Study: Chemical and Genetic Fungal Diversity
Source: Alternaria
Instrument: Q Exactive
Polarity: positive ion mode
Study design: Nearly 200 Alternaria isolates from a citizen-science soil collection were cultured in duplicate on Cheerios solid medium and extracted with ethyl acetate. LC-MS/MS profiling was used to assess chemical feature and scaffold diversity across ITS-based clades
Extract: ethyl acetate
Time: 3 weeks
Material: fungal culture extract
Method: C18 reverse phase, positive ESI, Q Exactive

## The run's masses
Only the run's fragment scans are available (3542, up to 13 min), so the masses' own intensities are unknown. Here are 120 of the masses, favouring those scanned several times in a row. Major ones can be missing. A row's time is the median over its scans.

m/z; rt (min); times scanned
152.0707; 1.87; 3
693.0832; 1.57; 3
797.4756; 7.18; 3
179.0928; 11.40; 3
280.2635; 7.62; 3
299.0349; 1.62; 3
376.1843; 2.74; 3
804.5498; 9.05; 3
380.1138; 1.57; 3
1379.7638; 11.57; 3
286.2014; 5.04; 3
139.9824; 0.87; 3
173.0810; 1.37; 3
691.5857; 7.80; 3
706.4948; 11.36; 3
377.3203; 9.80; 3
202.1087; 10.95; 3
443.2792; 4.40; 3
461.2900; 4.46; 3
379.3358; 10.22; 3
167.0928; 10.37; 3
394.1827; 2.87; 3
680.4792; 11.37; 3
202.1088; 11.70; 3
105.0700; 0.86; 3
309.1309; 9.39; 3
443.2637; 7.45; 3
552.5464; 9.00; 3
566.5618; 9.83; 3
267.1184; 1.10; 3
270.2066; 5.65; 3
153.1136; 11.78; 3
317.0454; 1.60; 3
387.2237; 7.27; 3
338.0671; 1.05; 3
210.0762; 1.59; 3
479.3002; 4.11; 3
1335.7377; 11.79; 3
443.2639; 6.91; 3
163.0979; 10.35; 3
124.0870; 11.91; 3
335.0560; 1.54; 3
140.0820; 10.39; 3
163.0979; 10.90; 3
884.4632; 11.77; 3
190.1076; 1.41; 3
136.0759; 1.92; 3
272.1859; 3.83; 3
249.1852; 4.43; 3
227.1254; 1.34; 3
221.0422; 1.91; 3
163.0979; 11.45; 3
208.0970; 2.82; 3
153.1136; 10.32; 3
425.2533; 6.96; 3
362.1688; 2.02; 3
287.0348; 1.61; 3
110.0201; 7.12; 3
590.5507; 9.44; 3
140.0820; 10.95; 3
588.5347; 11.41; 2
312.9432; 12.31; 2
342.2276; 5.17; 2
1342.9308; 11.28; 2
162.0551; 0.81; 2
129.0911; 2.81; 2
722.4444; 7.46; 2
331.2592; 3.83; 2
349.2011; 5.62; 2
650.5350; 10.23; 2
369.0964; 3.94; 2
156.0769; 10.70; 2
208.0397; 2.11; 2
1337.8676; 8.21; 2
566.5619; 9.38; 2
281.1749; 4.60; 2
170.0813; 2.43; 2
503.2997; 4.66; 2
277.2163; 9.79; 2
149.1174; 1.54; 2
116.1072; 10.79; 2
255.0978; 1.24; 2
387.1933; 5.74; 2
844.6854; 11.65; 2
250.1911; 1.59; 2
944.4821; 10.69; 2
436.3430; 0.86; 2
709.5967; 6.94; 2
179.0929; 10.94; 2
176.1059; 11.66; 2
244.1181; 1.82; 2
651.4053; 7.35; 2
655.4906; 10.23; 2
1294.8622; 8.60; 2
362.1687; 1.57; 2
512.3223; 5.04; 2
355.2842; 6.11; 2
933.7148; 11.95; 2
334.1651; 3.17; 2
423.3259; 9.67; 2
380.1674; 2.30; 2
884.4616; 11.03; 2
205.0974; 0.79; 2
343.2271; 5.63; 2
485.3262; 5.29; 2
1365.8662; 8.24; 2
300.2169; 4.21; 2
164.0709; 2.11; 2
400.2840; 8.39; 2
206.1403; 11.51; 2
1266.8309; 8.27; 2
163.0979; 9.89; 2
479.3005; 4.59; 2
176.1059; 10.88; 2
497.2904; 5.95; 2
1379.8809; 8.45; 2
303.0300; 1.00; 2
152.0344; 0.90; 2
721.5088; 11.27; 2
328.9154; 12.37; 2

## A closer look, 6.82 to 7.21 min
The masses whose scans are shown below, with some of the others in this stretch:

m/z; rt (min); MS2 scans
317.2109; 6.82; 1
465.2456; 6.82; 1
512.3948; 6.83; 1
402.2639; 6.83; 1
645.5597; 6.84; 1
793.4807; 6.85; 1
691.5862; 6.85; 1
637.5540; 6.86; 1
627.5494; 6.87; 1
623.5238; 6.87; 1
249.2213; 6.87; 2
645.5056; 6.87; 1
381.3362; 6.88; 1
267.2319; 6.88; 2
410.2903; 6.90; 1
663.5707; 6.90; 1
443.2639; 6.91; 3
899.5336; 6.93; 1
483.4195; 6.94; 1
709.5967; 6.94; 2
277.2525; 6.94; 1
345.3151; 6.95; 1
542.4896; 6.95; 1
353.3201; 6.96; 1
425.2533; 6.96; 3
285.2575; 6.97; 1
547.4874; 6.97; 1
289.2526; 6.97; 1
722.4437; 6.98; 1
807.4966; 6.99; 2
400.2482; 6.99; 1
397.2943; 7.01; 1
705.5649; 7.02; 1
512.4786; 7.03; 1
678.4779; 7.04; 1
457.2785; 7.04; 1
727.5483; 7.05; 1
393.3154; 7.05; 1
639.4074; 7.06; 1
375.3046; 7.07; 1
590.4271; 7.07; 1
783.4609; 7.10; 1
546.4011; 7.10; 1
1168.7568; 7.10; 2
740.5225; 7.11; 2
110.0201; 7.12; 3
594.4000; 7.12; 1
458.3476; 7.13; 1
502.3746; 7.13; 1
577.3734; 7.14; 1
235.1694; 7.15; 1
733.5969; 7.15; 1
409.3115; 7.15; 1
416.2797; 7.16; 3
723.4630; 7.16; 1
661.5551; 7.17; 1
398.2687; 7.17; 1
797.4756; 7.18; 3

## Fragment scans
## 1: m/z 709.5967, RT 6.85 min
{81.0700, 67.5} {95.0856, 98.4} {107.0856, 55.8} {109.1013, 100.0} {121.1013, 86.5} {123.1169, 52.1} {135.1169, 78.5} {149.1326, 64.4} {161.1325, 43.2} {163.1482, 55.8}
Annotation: Tentative formulas, best first: C43H81O7+, score 0.80. Top candidate: [M+H]+ of C43H80O7. Assuming C43H81O7+: peaks explained: 163.1482 C12H19+, 161.1325 C12H17+, 149.1326 C11H17+, 135.1169 C10H15+, 109.1013 C8H13+, 107.0856 C8H11+, 95.0856 C7H11+, 81.0700 C6H9+.

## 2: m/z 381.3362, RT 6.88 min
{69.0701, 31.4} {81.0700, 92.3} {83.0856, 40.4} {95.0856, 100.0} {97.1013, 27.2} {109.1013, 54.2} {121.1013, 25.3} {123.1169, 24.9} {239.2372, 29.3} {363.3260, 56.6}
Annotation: A weak lead: FA 24:2;O, C24H44O3, [M+H]+. Estimated probability 0.52.
Fragment ions: 69.0701 C5H9+ | 81.0700 C6H9+ | 83.0856 C6H11+ | 95.0856 C7H11+ | 97.1013 C7H13+ | 109.1013 C8H13+ | 239.2372 C16H31O+ | 363.3260 C24H43O2+

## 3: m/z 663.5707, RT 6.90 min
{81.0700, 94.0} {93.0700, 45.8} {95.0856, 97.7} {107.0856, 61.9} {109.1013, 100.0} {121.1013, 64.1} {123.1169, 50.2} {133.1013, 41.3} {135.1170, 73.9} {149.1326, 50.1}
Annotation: Best ion formula, uncertain: C45H75O3+. Estimated probability 0.59.
Fragment ions: 81.0700 C6H9+ | 93.0700 C7H9+ | 95.0856 C7H11+ | 107.0856 C8H11+ | 109.1013 C8H13+ | 133.1013 C10H13+ | 135.1170 C10H15+ | 149.1326 C11H17+

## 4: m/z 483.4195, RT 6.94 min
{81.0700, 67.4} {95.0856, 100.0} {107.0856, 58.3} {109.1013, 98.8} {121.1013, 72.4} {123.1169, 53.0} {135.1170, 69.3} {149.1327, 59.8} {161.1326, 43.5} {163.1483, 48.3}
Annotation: The ion is C33H55O2+. Estimated probability 0.97.
Fragment ions: 81.0700 C6H9+ | 95.0856 C7H11+ | 107.0856 C8H11+ | 109.1013 C8H13+ | 135.1170 C10H15+ | 149.1327 C11H17+ | 161.1326 C12H17+ | 163.1483 C12H19+

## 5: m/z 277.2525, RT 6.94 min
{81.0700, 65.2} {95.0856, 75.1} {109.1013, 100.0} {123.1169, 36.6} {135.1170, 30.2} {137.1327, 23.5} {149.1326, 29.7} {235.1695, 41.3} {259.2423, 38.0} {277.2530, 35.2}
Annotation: The ion is C19H33O+. Estimated probability 1.00.
Fragment ions: 81.0700 C6H9+ | 95.0856 C7H11+ | 109.1013 C8H13+ | 135.1170 C10H15+ | 137.1327 C10H17+ | 149.1326 C11H17+ | 259.2423 C19H31+ | 277.2530 C19H33O+ precursor

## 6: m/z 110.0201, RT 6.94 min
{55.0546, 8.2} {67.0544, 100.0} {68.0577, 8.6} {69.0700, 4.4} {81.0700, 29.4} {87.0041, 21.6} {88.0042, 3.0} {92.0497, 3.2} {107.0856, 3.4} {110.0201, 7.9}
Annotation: Unknown.

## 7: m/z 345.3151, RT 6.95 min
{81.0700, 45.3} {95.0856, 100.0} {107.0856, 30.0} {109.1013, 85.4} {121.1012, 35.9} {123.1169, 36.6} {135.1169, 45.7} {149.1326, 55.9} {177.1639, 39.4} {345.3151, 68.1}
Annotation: Elutes with scan 2, and the two masses fit one molecule, C24H44O3, as [M+H]+ there and [M+H-2H2O]+ here. So this ion is probably C24H41O+.
Fragment ions: 81.0700 C6H9+ | 95.0856 C7H11+ | 107.0856 C8H11+ | 109.1013 C8H13+ | 135.1169 C10H15+ | 149.1326 C11H17+ | 177.1639 C13H21+ | 345.3151 C24H41O+ precursor

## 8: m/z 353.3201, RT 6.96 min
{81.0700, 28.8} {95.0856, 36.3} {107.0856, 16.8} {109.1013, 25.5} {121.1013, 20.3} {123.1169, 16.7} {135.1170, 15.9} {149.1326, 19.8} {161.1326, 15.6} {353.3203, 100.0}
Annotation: The ion is C26H41+. Estimated probability 0.93.
Fragment ions: 81.0700 C6H9+ | 95.0856 C7H11+ | 107.0856 C8H11+ | 109.1013 C8H13+ | 135.1170 C10H15+ | 149.1326 C11H17+ | 161.1326 C12H17+ | 353.3203 C26H41+ precursor

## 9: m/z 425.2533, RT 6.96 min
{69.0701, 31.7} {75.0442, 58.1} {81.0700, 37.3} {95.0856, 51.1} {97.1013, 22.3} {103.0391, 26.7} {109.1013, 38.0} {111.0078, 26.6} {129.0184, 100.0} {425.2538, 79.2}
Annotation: Best ion formula, uncertain: C23H37O7+. Estimated probability 0.81.
Fragment ions: 69.0701 C5H9+ | 75.0442 C3H7O2+ | 81.0700 C6H9+ | 95.0856 C7H11+ | 97.1013 C7H13+ | 103.0391 C4H7O3+ | 109.1013 C8H13+ | 111.0078 C5H3O3+ | 129.0184 C5H5O4+ | 425.2538 C23H37O7+ precursor

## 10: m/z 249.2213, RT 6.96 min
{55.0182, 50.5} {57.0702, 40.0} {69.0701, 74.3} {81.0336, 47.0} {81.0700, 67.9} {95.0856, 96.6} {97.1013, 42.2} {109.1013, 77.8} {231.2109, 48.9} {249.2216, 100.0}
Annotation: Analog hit: FA 18:1 | [M+H-H2O]+ | delta -16.0313 | -CH4. Ion formula C17H29O+. The formula is firmer than the structure.
Fragment ions: 55.0182 C3H3O+ | 57.0702 C4H9+ | 69.0701 C5H9+ | 81.0336 C5H5O+ | 81.0700 C6H9+ | 95.0856 C7H11+ | 97.1013 C7H13+ | 109.1013 C8H13+ | 231.2109 C17H27+ | 249.2216 C17H29O+ precursor

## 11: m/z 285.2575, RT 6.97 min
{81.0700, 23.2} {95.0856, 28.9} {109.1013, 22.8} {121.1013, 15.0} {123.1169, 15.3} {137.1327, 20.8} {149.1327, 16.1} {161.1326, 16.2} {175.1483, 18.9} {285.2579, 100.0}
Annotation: The ion is C21H33+. Estimated probability 1.00.
Fragment ions: 81.0700 C6H9+ | 95.0856 C7H11+ | 109.1013 C8H13+ | 137.1327 C10H17+ | 149.1327 C11H17+ | 161.1326 C12H17+ | 175.1483 C13H19+ | 285.2579 C21H33+ precursor

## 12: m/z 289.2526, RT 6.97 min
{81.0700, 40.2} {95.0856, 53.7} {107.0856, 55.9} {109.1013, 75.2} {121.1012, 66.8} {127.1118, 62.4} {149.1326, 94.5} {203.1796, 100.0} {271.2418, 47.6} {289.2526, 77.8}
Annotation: The ion is C20H33O+. Estimated probability 1.00.
Fragment ions: 81.0700 C6H9+ | 95.0856 C7H11+ | 107.0856 C8H11+ | 109.1013 C8H13+ | 127.1118 C8H15O+ | 149.1326 C11H17+ | 203.1796 C15H23+ | 271.2418 C20H31+ | 289.2526 C20H33O+ precursor

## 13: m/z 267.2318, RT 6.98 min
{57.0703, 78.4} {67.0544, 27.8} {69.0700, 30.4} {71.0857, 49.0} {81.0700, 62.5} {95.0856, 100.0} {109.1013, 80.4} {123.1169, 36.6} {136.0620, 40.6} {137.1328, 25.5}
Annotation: The ion is C17H31O2+. Estimated probability 0.98.
Fragment ions: 57.0703 C4H9+ | 67.0544 C5H7+ | 69.0700 C5H9+ | 71.0857 C5H11+ | 81.0700 C6H9+ | 95.0856 C7H11+ | 109.1013 C8H13+ | 137.1328 C10H17+

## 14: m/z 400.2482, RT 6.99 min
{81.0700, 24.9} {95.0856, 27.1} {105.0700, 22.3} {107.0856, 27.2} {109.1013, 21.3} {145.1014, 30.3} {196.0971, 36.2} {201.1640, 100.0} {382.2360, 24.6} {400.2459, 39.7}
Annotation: C24H33NO4, [M+H]+: Altersetin or an isomer (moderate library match). CC=CC=CC1C=CC2CC(C)CCC2C1(C)C(O)=C1C(=O)C(C(C)O)N=C1O Could also be CC=CC=CC1C=CC2CC(C)CCC2C1(C)C(=O)c1c(O)[nH]c(C(C)O)c1O.
Fragment ions: 81.0700 C6H9+ | 95.0856 C7H11+ | 105.0700 C8H9+ | 107.0856 C8H11+ | 109.1013 C8H13+ | 145.1014 C11H13+ | 196.0971 C10H14NO3+ | 201.1640 C15H21+ | 400.2459 C24H34NO4+ precursor

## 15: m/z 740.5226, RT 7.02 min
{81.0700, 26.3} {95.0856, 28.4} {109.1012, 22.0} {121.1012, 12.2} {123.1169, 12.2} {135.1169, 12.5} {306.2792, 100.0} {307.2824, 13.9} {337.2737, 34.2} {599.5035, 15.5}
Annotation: C41H75NO8P+; most likely C41H74NO8P as [M+H]+. No structure assigned. Estimated probability 0.96.
Fragment ions: 81.0700 C6H9+ | 95.0856 C7H11+ | 109.1012 C8H13+ | 135.1169 C10H15+ | 306.2792 C20H36NO+ | 337.2737 C21H37O3+ | 599.5035 C39H67O4+

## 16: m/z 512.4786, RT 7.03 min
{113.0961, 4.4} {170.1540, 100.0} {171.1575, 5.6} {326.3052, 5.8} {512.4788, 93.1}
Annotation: Best ion formula, uncertain: C30H62N3O3+. Estimated probability 0.67.
Fragment ions: 113.0961 C7H13O+ | 170.1540 C10H20NO+ | 326.3052 C20H40NO2+ | 512.4788 C30H62N3O3+ precursor

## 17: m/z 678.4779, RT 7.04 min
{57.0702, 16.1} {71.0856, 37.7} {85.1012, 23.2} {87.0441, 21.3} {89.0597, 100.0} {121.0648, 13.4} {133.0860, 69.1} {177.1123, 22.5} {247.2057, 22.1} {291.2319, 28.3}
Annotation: The ion is C35H68NO11+. Estimated probability 0.99.
Fragment ions: 57.0702 C4H9+ | 71.0856 C5H11+ | 85.1012 C6H13+ | 87.0441 C4H7O2+ | 89.0597 C4H9O2+ | 121.0648 C8H9O+ | 133.0860 C6H13O3+ | 177.1123 C8H17O4+ | 247.2057 C17H27O+ | 291.2319 C19H31O2+

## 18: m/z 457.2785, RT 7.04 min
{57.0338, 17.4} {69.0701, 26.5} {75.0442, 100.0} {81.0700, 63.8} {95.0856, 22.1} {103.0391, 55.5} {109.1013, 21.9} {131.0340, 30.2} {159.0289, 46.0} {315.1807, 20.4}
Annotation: Best ion formula, uncertain: C24H41O8+. This scan alone may not settle the call. Estimated probability 0.83.
Fragment ions: 57.0338 C3H5O+ | 69.0701 C5H9+ | 75.0442 C3H7O2+ | 81.0700 C6H9+ | 95.0856 C7H11+ | 103.0391 C4H7O3+ | 109.1013 C8H13+ | 131.0340 C5H7O4+ | 159.0289 C6H7O5+ | 315.1807 C16H27O6+

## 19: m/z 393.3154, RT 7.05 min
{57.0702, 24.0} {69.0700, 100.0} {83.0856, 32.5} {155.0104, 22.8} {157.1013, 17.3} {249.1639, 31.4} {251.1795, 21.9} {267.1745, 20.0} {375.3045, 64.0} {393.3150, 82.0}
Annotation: The ion is C28H41O+. Estimated probability 0.96.
Fragment ions: 57.0702 C4H9+ | 69.0700 C5H9+ | 83.0856 C6H11+ | 157.1013 C12H13+ | 249.1639 C19H21+ | 251.1795 C19H23+ | 267.1745 C19H23O+ | 375.3045 C28H39+ | 393.3150 C28H41O+ precursor

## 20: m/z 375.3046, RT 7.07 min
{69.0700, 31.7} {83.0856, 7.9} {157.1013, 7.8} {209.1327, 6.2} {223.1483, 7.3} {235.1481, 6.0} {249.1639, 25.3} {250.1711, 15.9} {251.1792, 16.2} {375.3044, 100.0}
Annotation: The ion is C28H39+. Estimated probability 1.00.
Fragment ions: 69.0700 C5H9+ | 83.0856 C6H11+ | 157.1013 C12H13+ | 209.1327 C16H17+ | 223.1483 C17H19+ | 235.1481 C18H19+ | 249.1639 C19H21+ | 250.1711 C19H22+• | 251.1792 C19H23+ | 375.3044 C28H39+ precursor

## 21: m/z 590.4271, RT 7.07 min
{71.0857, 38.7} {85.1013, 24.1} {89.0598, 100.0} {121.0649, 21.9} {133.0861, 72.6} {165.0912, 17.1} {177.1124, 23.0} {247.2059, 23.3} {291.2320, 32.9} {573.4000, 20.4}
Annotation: [M+NH4]+ of C31H56O9; a weak lead is CCCCCCCCCc1ccc(OCCOCCOCCOCCOCCOCCOCCOCCO)cc1 or something close to it. Estimated probability 0.52. Class: Phenol ethers.
Fragment ions: 71.0857 C5H11+ | 85.1013 C6H13+ | 121.0649 C8H9O+ | 165.0912 C10H13O2+ | 247.2059 C17H27O+ | 291.2320 C19H31O2+ | 573.4000 C31H57O9+
Ranked candidates for C31H56O9 [M+NH4]+: 30% CCCCCCCCCc1ccc(OCCOCCOCCOCCOCCOCCOCCOCCO)cc1 | 20% CCCCCCC(C)(C)c1ccc(OCCOCCOCCOCCOCCOCCOCCOCCO)cc1 | 50% none of these

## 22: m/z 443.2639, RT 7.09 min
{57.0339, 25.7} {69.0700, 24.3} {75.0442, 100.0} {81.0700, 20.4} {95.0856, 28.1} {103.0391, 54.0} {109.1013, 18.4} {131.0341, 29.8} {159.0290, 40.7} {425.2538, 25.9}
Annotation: Best ion formula, uncertain: C23H39O8+. Estimated probability 0.81.
Fragment ions: 57.0339 C3H5O+ | 69.0700 C5H9+ | 75.0442 C3H7O2+ | 81.0700 C6H9+ | 95.0856 C7H11+ | 103.0391 C4H7O3+ | 109.1013 C8H13+ | 131.0341 C5H7O4+ | 159.0290 C6H7O5+ | 425.2538 C23H37O7+

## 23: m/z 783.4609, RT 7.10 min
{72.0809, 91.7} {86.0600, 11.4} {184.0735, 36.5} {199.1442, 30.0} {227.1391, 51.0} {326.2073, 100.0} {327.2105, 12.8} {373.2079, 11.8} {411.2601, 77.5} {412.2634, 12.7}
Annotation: Small ions: 86.0600 C4H8NO+, 72.0809 C4H10N+.

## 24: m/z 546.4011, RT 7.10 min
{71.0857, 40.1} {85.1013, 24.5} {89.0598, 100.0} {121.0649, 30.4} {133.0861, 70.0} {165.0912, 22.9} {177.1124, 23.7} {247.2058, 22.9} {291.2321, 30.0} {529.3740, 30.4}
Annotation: The ion is C29H56NO8+. Estimated probability 1.00. Class: Phenol ethers.
Fragment ions: 71.0857 C5H11+ | 85.1013 C6H13+ | 121.0649 C8H9O+ | 165.0912 C10H13O2+ | 247.2058 C17H27O+ | 291.2321 C19H31O2+ | 529.3740 C29H53O8+

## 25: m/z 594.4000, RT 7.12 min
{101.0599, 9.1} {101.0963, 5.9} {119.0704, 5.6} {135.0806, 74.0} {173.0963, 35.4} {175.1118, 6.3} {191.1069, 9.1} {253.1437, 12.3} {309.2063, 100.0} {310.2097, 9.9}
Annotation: C33H56NO8+; most likely C33H52O8 as [M+NH4]+. No structure assigned. Estimated probability 0.99. Class: Benzene and substituted derivatives.
Fragment ions: 101.0599 C5H9O2+ | 101.0963 C6H13O+ | 119.0704 C5H11O3+ | 135.0806 C9H11O+ | 173.0963 C12H13O+ | 175.1118 C12H15O+ | 191.1069 C12H15O2+ | 253.1437 C14H21O4+ | 309.2063 C18H29O4+
Ranked candidates for C33H52O8 [M+NH4]+: 21% CCCCOCCOCC(O)COc1ccc(C(C)(C)c2ccc(OCC(O)COCCOCCCC)cc2)cc1 (in silico) | 79% none of these

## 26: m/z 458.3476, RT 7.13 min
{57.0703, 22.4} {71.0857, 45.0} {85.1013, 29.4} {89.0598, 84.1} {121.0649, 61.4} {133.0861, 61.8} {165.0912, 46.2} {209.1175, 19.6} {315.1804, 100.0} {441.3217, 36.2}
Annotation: C25H48NO6+; most likely C25H44O6 as [M+NH4]+. No structure assigned. Estimated probability 0.97.
Fragment ions: 57.0703 C4H9+ | 71.0857 C5H11+ | 85.1013 C6H13+ | 121.0649 C8H9O+ | 165.0912 C10H13O2+ | 209.1175 C12H17O3+ | 315.1804 C16H27O6+ | 441.3217 C25H45O6+
Ranked candidates for C25H44O6 [M+NH4]+: 28% CCCCCCC(C)(C)c1ccc(OCCOCCOCCOCCOCCO)cc1 | 14% CCCCCCCCCc1ccc(OCCOCCOCCOCCOCCO)cc1 | 58% none of these

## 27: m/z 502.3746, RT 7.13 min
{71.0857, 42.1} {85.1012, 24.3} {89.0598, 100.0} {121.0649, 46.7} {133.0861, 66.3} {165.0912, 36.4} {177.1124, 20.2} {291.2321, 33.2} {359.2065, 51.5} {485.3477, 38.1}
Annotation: C27H52NO7+; most likely C27H48O7 as [M+NH4]+. No structure assigned. Estimated probability 0.97. Class: Benzene and substituted derivatives.
Fragment ions: 71.0857 C5H11+ | 85.1012 C6H13+ | 121.0649 C8H9O+ | 165.0912 C10H13O2+ | 359.2065 C18H31O7+ | 485.3477 C27H49O7+
Ranked candidates for C27H48O7 [M+NH4]+: 21% CCCCCCC(C)(C)c1ccc(OCCOCCOCCOCCOCCOCCO)cc1 | 14% CCCCCCCCCc1ccc(OCCOCCOCCOCCOCCOCCO)cc1 | 65% none of these

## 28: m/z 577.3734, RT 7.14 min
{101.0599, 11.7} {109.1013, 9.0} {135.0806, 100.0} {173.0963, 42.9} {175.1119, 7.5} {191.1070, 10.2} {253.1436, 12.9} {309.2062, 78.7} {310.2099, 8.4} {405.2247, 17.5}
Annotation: Appears at about the same time as scan 25, and the two masses fit one molecule, C33H52O8, as [M+NH4]+ there and [M+H]+ here. That would make the ion C33H53O8+.
Fragment ions: 101.0599 C5H9O2+ | 109.1013 C8H13+ | 135.0806 C9H11O+ | 173.0963 C12H13O+ | 175.1119 C12H15O+ | 191.1070 C12H15O2+ | 253.1436 C14H21O4+ | 309.2062 C18H29O4+
Ranked candidates for C33H52O8 [M+H]+: 17% CCCCOCCOCC(O)COc1ccc(C(C)(C)c2ccc(OCC(O)COCCOCCCC)cc2)cc1 (in silico) | 83% none of these

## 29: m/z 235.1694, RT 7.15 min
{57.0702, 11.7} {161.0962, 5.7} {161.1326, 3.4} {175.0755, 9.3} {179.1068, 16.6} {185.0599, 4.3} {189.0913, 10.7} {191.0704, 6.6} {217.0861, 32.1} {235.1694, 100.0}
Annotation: C15H23O2+; most likely C15H22O2 as [M+H]+. No structure assigned.

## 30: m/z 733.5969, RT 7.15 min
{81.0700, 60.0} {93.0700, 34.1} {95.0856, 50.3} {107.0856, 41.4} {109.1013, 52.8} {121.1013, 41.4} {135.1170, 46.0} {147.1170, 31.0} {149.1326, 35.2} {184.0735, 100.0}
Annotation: Small ions: 149.1326 C11H17+, 147.1170 C11H15+, 135.1170 C10H15+, 109.1013 C8H13+, 107.0856 C8H11+, 95.0856 C7H11+, 93.0700 C7H9+, 81.0700 C6H9+.

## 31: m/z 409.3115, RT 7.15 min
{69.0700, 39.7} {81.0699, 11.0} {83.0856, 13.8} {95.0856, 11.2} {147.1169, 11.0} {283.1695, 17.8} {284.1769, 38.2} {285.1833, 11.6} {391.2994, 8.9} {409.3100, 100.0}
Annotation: The ion is C28H41O2+. Estimated probability 0.96.
Fragment ions: 69.0700 C5H9+ | 81.0699 C6H9+ | 83.0856 C6H11+ | 95.0856 C7H11+ | 147.1169 C11H15+ | 283.1695 C19H23O2+ | 284.1769 C19H24O2+• | 391.2994 C28H39O+ | 409.3100 C28H41O2+ precursor
Ranked candidates: 22% ganodesterone, CC(C)C(C)C=CC(C)C1CCC2C3=CC(=O)C4=CC(=O)CCC4(C)C3CCC21C as [M+H]+ | 3% 3beta,5alpha,9alpha-trihydroxyergosta-7,22-dien-6-one, CC(C)C(C)C=CC(C)C1CCC2C3=CC(=O)C4(O)CC(O)CCC4(C)C3(O)CCC21C as [M+H-2H2O]+ | 75% none of these

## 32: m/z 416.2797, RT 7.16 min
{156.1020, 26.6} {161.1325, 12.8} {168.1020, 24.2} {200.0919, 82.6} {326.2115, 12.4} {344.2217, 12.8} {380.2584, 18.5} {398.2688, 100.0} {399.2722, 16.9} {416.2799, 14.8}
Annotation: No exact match. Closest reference: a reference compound, CCC(C)c1c(O)c(C(=O)C2C3C(C)CC(C)CC3C=CC2C2(C)OC2C)c(O)n1C ([M+H]+ 430.2952), shifted by -14.0157 (-CH2). Likely C25H37NO4, observed as [M+H]+. Most simply one CH2 fewer (demethylated form or lower homolog), position undetermined. The link is tentative.
Fragment ions: 156.1020 C8H14NO2+ | 161.1325 C12H17+ | 168.1020 C9H14NO2+ | 200.0919 C9H14NO4+ | 326.2115 C21H28NO2+ | 344.2217 C21H30NO3+ | 380.2584 C25H34NO2+ | 398.2688 C25H36NO3+ | 416.2799 C25H38NO4+ precursor

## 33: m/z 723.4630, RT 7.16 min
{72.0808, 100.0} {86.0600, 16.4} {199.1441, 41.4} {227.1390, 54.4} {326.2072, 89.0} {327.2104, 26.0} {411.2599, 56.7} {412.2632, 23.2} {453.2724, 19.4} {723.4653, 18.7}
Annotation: Small ions: 86.0600 C4H8NO+, 72.0808 C4H10N+.

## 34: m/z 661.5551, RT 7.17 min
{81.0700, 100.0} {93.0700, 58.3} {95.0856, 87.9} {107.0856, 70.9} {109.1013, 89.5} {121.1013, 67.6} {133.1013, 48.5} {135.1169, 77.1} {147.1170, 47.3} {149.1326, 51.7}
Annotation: Tentative formulas, best first: C45H73O3+, score 0.67; C38H78O6P+, score 0.28. Top candidate: [M+H]+ of C45H72O3. Assuming C45H73O3+: assigned ions: 149.1326 C11H17+, 147.1170 C11H15+, 135.1169 C10H15+, 133.1013 C10H13+, 109.1013 C8H13+, 107.0856 C8H11+, 95.0856 C7H11+, 93.0700 C7H9+, 81.0700 C6H9+.

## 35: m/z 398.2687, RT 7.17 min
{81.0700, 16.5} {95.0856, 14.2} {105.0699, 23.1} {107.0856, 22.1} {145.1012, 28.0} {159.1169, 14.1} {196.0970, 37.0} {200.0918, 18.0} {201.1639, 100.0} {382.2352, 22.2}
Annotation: C25H36NO3+; most likely C25H35NO3 as [M+H]+. No structure assigned. Estimated probability 0.84.
Fragment ions: 81.0700 C6H9+ | 95.0856 C7H11+ | 105.0699 C8H9+ | 107.0856 C8H11+ | 145.1012 C11H13+ | 159.1169 C12H15+ | 196.0970 C10H14NO3+ | 201.1639 C15H21+

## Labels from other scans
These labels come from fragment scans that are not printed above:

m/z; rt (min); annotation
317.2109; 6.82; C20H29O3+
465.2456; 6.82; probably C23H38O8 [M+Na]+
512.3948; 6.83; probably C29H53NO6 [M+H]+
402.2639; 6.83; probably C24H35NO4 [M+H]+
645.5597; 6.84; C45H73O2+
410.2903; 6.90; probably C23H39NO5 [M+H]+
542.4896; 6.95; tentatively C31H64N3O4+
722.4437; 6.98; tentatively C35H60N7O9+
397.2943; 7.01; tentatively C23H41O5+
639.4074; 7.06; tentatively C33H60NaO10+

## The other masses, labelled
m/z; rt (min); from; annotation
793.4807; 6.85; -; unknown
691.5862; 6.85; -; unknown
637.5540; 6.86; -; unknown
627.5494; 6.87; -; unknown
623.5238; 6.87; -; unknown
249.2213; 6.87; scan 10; C17H29O+
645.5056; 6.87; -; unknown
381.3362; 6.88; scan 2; tentatively FA 24:2;O, C24H44O3 [M+H]+
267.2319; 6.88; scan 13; C17H31O2+
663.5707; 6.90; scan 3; tentatively C45H75O3+
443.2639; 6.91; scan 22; tentatively C23H39O8+
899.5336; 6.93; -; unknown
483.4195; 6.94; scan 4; C33H55O2+
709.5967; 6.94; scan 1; unknown
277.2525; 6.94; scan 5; C19H33O+
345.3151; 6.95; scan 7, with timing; probably [M+H-2H2O]+ of the molecule that gives 381.3362 (tentatively FA 24:2;O)
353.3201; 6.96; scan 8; C26H41+
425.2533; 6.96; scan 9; tentatively C23H37O7+
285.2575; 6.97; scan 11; C21H33+
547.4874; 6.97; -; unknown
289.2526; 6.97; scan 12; C20H33O+
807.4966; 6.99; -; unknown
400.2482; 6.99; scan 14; tentatively Altersetin or an isomer, C24H33NO4 [M+H]+
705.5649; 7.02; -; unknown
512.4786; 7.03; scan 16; tentatively C30H62N3O3+
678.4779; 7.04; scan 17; C35H68NO11+
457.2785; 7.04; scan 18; tentatively C24H41O8+
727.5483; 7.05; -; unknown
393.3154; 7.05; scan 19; C28H41O+
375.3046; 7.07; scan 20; C28H39+
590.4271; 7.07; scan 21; tentatively CCCCCCCCCc1ccc(OCCOCCOCCOCCOCCOCCOCCOCCO)cc1 or an isomer, C31H56O9 [M+NH4]+, usually a lab contaminant
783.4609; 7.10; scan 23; unknown
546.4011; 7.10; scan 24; C29H56NO8+
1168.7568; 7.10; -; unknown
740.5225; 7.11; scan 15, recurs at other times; probably C41H74NO8P [M+H]+ (perhaps background, or a peak's tail)
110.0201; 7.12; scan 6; unknown
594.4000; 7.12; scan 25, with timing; probably [M+NH4]+ of the molecule that gives 577.3734 (C33H52O8)
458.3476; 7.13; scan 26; probably C25H44O6 [M+NH4]+
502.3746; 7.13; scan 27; probably C27H48O7 [M+NH4]+
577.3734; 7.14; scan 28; probably C33H52O8 [M+H]+
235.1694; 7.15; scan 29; probably C15H22O2 [M+H]+
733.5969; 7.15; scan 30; unknown
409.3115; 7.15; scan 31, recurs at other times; C28H41O2+ (perhaps background, or a peak's tail)
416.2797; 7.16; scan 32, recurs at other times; probably C25H37NO4 [M+H]+ (perhaps background, or a peak's tail)
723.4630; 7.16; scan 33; unknown
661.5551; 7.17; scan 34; unknown
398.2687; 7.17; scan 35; probably C25H35NO3 [M+H]+
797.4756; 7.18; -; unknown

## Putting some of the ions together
- At 6.88 min, 2 masses probably come from one molecule, tentatively FA 24:2;O (C24H44O3): 381.3362 [M+H]+ and 345.3151 [M+H-2H2O]+.
- At 7.14 min, 2 masses probably come from one molecule, C33H52O8: 577.3734 [M+H]+ and 594.4000 [M+NH4]+.